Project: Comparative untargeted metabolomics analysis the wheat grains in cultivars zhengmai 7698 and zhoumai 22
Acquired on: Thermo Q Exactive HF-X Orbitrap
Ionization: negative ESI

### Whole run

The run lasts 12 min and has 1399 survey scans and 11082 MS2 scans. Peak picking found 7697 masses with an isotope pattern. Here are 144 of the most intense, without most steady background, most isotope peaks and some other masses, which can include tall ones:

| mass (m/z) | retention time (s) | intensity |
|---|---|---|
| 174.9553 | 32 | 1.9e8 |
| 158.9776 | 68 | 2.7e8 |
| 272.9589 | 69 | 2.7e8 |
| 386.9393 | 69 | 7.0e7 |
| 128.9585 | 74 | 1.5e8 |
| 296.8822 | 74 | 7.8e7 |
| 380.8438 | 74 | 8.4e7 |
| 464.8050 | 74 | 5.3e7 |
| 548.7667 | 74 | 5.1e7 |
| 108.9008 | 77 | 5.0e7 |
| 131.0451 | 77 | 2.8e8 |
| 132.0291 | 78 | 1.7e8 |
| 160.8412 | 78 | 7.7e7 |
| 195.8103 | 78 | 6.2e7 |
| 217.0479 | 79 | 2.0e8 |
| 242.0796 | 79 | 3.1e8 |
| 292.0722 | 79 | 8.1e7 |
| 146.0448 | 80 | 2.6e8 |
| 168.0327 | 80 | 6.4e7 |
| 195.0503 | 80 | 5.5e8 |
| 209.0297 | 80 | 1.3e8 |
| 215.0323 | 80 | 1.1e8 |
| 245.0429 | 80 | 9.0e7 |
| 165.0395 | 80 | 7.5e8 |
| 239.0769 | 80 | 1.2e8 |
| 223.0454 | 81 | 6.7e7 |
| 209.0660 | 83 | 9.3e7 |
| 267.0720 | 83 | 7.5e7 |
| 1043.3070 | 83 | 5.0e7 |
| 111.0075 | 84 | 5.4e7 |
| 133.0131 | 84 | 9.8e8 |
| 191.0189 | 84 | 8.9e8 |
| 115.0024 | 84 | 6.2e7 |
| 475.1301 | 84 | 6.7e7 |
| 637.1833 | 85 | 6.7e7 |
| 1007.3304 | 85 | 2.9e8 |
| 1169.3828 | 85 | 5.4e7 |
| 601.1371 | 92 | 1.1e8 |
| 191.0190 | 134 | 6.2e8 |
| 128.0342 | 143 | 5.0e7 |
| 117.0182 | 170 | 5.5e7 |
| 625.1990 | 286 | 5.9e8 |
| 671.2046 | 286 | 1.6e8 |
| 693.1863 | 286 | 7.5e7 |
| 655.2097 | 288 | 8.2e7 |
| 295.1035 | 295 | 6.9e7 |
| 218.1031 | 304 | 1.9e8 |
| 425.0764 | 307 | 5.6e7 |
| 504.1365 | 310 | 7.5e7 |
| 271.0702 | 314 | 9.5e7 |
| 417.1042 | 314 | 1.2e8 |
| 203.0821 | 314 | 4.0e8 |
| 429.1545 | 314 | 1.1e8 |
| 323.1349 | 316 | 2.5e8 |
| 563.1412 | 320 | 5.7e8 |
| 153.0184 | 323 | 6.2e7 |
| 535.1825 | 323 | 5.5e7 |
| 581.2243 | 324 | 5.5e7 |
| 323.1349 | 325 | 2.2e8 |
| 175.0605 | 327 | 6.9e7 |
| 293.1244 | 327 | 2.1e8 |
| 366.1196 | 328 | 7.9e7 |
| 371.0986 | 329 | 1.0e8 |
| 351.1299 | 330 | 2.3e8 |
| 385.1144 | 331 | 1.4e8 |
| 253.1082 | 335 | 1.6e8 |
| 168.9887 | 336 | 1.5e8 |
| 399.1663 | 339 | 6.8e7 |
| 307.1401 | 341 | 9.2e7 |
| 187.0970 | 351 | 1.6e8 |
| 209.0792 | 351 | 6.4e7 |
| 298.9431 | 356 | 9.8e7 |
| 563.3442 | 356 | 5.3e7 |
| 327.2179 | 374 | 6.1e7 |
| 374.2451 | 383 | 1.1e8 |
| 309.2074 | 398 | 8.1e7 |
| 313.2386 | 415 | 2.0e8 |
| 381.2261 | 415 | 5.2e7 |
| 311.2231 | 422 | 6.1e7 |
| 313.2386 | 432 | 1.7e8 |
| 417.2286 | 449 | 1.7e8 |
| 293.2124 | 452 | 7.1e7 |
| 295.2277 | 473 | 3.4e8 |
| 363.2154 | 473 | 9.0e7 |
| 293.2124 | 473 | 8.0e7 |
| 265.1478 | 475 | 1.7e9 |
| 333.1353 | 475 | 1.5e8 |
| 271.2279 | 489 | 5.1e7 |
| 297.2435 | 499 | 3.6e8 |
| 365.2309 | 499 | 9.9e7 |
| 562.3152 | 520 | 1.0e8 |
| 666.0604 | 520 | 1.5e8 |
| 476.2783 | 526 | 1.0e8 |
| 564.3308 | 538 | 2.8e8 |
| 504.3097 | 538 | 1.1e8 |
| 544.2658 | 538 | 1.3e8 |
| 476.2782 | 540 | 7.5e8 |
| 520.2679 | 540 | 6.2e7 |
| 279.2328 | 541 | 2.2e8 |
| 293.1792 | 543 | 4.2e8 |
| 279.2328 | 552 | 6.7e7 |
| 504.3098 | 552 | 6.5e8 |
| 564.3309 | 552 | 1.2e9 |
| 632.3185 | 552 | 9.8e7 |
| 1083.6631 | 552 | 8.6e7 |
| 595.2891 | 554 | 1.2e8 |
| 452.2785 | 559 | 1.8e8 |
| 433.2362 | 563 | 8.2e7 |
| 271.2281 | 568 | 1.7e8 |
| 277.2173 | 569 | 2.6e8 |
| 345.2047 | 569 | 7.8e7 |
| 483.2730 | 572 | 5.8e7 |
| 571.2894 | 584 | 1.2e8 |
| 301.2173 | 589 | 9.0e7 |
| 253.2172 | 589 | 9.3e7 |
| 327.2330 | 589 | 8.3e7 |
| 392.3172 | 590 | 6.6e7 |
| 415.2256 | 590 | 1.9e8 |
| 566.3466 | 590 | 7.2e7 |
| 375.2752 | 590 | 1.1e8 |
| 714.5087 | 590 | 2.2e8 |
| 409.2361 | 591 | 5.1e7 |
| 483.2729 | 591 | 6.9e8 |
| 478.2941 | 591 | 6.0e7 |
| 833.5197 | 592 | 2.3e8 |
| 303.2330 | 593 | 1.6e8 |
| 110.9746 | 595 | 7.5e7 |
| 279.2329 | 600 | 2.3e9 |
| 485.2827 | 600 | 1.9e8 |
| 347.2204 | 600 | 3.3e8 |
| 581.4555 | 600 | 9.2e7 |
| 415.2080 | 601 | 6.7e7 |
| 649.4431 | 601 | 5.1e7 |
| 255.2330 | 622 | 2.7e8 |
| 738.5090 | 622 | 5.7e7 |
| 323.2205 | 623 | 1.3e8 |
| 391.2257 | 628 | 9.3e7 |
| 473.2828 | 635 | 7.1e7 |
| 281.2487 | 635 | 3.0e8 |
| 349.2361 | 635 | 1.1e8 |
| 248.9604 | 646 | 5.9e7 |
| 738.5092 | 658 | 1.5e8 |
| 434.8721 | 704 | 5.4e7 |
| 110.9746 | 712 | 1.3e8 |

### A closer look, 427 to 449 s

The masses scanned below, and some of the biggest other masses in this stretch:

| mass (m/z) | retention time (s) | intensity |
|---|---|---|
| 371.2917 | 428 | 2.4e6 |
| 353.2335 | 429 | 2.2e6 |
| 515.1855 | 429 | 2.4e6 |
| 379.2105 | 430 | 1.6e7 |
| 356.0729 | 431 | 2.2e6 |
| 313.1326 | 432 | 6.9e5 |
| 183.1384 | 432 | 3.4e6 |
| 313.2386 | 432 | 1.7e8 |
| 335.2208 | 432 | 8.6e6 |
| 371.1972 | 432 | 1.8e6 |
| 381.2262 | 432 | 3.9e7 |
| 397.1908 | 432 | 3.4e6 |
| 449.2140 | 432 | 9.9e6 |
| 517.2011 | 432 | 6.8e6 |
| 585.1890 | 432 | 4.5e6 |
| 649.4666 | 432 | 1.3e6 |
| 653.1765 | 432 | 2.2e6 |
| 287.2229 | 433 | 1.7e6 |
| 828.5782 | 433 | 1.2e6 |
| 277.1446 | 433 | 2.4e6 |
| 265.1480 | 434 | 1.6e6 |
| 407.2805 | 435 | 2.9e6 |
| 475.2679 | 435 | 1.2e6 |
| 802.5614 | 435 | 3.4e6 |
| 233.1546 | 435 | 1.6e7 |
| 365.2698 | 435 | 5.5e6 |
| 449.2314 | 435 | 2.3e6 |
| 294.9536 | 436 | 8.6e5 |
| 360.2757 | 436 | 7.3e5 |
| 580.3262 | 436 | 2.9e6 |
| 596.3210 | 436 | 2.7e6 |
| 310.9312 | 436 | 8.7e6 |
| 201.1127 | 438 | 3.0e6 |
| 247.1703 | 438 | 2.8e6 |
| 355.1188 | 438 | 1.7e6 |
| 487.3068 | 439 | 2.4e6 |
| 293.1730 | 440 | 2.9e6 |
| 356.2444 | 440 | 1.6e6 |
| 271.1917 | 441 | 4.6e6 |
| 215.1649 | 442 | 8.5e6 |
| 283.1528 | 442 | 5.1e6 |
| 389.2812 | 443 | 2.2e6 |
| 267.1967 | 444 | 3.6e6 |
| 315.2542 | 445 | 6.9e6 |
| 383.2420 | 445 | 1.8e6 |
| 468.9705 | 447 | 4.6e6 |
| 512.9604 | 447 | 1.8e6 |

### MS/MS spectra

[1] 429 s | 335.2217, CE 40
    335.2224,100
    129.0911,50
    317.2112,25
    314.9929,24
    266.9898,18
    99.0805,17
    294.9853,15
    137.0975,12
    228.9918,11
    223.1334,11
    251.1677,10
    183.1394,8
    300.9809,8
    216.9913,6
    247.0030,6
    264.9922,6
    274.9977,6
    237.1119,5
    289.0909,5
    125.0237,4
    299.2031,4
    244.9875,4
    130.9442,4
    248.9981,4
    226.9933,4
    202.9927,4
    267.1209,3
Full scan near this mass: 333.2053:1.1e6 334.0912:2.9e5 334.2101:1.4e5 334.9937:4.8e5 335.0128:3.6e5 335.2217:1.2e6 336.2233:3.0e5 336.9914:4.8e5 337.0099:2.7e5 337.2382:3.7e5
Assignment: Best ion formula, uncertain: C20H31O4-. A better scan would help confirm this.

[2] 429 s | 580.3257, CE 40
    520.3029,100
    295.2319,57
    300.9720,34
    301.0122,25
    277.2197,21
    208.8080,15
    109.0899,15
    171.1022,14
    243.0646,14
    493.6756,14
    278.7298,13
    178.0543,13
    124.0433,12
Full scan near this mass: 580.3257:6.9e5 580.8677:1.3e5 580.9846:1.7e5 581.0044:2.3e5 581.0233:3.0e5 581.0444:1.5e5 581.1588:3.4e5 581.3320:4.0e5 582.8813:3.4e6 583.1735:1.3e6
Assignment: Ion formula C27H51NO10P-; adduct and structure open. A better scan would help confirm this. The spectrum may be mixed.

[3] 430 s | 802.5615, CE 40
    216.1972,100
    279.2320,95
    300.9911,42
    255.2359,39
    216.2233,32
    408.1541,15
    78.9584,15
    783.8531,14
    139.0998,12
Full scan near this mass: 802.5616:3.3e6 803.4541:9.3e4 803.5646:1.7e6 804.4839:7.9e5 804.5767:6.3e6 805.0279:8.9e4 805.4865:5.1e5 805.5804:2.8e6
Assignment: Best ion formula, uncertain: C43H81NO10P-.

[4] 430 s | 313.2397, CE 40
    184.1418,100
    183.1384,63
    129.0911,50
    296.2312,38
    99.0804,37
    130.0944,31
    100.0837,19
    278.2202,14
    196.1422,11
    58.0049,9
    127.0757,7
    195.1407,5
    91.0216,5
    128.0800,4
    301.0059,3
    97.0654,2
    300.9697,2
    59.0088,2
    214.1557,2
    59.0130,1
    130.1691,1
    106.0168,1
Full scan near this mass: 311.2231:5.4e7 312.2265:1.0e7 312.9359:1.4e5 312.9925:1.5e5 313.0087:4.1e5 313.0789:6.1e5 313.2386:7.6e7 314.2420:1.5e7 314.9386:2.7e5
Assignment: Ion formula C18H33O4-; adduct and structure open. Some main peaks are unassigned, so the spectrum may be mixed.

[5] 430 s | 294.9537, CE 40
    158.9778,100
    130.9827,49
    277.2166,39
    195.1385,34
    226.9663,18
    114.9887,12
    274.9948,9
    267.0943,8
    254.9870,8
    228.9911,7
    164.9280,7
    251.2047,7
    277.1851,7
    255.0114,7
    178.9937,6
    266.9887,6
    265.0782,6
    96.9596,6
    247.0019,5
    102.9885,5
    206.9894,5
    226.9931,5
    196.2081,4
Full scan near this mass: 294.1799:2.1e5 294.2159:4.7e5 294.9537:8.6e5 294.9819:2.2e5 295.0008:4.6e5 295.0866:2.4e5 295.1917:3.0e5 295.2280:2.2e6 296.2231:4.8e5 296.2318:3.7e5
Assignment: Reads as inorganic or metal-containing ion. A better scan would help confirm this. The spectrum may be mixed.

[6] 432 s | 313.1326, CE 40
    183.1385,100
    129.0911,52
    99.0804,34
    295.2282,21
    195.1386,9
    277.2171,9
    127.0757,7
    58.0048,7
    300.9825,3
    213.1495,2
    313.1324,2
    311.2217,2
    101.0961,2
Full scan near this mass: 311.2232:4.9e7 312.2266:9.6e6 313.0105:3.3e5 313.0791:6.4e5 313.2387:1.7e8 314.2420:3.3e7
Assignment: Ranked ion formulas (unconfirmed): C14H22N2O4P- 0.30; C12H25O7S- 0.12. The spectrum may be mixed.

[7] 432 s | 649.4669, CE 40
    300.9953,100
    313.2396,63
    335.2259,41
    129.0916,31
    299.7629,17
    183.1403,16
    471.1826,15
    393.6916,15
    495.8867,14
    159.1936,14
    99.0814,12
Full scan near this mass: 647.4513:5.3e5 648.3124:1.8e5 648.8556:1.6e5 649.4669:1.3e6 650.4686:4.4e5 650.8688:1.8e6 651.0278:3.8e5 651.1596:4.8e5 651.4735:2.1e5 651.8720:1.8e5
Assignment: Comes out with scan 4, and together they fit one molecule, C18H34O4, as [M-H]- there and [2M+Na-2H]- here. Going by this scan only: No annotation.

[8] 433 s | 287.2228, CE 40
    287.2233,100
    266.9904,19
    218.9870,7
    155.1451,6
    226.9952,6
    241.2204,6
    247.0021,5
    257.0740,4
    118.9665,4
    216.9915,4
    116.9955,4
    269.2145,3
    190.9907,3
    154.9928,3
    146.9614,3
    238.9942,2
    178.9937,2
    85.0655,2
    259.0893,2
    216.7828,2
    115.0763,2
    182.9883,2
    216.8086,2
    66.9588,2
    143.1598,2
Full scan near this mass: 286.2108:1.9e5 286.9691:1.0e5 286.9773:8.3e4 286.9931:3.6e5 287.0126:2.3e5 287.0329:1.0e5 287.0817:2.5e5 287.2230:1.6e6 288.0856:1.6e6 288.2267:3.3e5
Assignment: No annotation.

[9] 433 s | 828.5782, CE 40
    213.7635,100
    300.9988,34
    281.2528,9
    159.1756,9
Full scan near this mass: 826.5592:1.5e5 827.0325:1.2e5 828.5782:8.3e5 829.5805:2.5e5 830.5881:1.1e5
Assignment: Best ion formula, uncertain: C45H83NO10P-. A better scan would help confirm this. Some main peaks are unassigned, so the spectrum may be mixed.

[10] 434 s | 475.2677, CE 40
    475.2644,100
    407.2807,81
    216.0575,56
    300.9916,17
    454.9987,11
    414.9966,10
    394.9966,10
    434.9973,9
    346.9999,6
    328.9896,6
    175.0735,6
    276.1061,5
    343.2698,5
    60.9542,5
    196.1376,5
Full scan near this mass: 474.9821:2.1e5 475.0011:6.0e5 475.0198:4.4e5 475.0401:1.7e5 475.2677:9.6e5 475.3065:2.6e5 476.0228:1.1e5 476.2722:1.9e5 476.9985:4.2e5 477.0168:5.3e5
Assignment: Best ion formula, uncertain: C25H40NaO7-. Another ion of the same compound would help confirm this. The spectrum may be mixed.

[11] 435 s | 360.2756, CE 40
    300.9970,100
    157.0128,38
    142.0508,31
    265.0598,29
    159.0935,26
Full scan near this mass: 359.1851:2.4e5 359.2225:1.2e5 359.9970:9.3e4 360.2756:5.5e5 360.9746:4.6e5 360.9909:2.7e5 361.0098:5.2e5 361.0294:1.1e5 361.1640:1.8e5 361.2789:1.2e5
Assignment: Best ion formula, uncertain: C19H38NO5-. A better scan would help confirm this. Some main peaks are unassigned, so the spectrum may be mixed. The spectrum may be mixed.

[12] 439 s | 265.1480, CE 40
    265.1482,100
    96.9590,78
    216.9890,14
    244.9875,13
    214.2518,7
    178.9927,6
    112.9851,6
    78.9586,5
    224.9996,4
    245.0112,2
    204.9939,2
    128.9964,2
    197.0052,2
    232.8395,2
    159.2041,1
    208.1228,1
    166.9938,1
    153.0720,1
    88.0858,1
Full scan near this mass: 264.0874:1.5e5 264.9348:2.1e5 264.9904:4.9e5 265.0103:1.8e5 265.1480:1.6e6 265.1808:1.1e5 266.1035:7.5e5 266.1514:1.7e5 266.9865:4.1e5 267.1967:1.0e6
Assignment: Ranked ion formulas (unconfirmed): C12H25O4S- 0.26.

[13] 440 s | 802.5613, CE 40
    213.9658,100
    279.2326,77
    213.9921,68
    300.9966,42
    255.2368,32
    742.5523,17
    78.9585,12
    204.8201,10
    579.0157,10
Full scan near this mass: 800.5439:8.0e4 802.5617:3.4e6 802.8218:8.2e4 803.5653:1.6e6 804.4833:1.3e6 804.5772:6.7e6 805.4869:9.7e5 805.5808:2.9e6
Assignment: Lipid PC 34:2 (C42H80NO8P, [M+HCOO]-); chains and positions are not fixed.
Peaks: 78.9585 O3P-

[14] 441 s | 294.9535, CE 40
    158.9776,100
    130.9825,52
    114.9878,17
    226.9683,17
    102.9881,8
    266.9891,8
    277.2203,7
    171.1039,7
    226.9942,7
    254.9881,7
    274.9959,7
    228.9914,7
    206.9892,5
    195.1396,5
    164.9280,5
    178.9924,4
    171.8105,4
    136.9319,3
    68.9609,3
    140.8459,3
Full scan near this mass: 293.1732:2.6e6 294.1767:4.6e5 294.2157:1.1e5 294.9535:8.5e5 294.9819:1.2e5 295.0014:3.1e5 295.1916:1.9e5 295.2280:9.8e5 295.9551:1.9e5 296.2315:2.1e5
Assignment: Reads as inorganic or metal-containing ion. A better scan would help confirm this. The spectrum may be mixed.

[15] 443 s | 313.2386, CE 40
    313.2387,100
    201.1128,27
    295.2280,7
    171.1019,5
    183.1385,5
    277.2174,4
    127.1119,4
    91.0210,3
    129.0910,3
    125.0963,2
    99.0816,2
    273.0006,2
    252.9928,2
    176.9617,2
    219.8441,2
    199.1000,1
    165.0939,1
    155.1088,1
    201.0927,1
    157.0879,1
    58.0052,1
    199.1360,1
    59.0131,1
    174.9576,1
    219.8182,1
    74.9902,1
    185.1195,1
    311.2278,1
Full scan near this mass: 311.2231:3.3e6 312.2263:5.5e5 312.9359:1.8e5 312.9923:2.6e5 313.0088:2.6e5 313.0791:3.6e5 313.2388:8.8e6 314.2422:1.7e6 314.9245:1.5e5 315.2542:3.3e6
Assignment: No confident match or formula.

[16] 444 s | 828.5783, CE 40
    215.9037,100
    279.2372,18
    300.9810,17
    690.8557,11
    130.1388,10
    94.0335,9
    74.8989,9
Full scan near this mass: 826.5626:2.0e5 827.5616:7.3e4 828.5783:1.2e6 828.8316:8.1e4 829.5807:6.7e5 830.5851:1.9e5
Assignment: Best ion formula, uncertain: C45H83NO10P-. A better scan would help confirm this. Some main peaks are unassigned, so the spectrum may be mixed.

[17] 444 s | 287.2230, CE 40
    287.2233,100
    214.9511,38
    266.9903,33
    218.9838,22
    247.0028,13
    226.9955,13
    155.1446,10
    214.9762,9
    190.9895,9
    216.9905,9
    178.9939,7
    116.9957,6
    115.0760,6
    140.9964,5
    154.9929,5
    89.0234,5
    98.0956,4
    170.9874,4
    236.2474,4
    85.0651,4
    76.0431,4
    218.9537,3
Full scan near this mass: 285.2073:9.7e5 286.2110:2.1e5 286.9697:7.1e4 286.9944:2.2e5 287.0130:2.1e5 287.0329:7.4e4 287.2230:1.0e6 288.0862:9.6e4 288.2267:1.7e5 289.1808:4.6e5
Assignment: No confident match or formula.

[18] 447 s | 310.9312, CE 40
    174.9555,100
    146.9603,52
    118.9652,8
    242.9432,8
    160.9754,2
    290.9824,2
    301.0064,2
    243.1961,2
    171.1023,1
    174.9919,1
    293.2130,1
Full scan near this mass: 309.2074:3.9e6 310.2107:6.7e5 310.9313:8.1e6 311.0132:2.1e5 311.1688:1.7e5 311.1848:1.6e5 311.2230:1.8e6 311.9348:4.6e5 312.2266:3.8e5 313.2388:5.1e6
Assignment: Reads as inorganic or metal-containing ion.

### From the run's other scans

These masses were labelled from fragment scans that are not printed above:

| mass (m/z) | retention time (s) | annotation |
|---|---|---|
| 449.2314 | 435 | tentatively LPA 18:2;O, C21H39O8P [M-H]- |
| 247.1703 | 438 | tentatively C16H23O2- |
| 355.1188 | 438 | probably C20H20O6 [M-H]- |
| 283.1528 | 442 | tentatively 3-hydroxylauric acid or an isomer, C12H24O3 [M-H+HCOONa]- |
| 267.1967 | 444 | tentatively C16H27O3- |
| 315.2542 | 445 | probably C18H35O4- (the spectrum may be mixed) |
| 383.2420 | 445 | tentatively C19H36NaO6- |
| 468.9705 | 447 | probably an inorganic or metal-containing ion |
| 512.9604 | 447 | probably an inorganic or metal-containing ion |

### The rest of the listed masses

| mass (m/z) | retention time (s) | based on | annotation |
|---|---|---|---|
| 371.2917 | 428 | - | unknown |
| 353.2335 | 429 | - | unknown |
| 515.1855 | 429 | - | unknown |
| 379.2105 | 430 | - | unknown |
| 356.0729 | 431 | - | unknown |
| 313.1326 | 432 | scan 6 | unknown |
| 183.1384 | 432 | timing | probably an in-source fragment of the molecule that gives 313.2386 (C18H34O4) |
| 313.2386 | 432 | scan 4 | probably C18H33O4- (the spectrum may be mixed), which with 335.2208, 381.2262, 649.4666 and 183.1384 fits [M-H]- of C18H34O4 |
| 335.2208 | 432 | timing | probably [M+Na-2H]- of the molecule that gives 313.2386 (C18H34O4) |
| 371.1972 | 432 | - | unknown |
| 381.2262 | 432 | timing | probably [M-H+HCOONa]- of the molecule that gives 313.2386 (C18H34O4) |
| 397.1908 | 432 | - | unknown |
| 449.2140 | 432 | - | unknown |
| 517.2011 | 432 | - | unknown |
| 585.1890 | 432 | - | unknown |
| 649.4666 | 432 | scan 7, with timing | probably [2M+Na-2H]- of the molecule that gives 313.2386 (C18H34O4) |
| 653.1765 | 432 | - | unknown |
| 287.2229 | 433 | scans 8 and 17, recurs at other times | unknown (perhaps background, or a peak's tail) |
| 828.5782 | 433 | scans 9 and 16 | tentatively C45H83NO10P- (the spectrum may be mixed) |
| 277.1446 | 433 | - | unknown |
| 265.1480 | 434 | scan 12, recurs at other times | unknown (perhaps background, or a peak's tail) |
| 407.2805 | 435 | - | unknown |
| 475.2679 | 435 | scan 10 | tentatively C25H40NaO7- (the spectrum may be mixed) |
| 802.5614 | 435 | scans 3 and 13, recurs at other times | PC 34:2, C42H80NO8P [M+HCOO]- (perhaps background, or a peak's tail) |
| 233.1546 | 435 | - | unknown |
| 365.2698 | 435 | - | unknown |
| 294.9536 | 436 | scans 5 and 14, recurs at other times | probably an inorganic or metal-containing ion (perhaps background, or a peak's tail) |
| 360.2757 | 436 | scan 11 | tentatively C19H38NO5- (the spectrum may be mixed) |
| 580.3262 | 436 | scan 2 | probably C27H51NO10P- (the spectrum may be mixed) |
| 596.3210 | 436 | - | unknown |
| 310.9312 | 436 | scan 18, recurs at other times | probably an inorganic or metal-containing ion (perhaps background, or a peak's tail) |
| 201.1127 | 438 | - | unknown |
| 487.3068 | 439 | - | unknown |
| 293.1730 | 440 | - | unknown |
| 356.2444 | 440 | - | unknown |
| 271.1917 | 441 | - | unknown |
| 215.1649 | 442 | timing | probably [M-H]- of the molecule that gives 283.1528 (tentatively 3-hydroxylauric acid or an isomer) |
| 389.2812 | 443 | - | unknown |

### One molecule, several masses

- At 432 s, 5 masses probably come from one molecule, C18H34O4: 313.2386 [M-H]-, 335.2208 [M+Na-2H]-, 381.2262 [M-H+HCOONa]-, 649.4666 [2M+Na-2H]- and 183.1384 fragment.
- At 442 s, 2 masses probably come from one molecule, tentatively 3-hydroxylauric acid or an isomer (C12H24O3): 283.1528 [M-H+HCOONa]- and 215.1649 [M-H]-.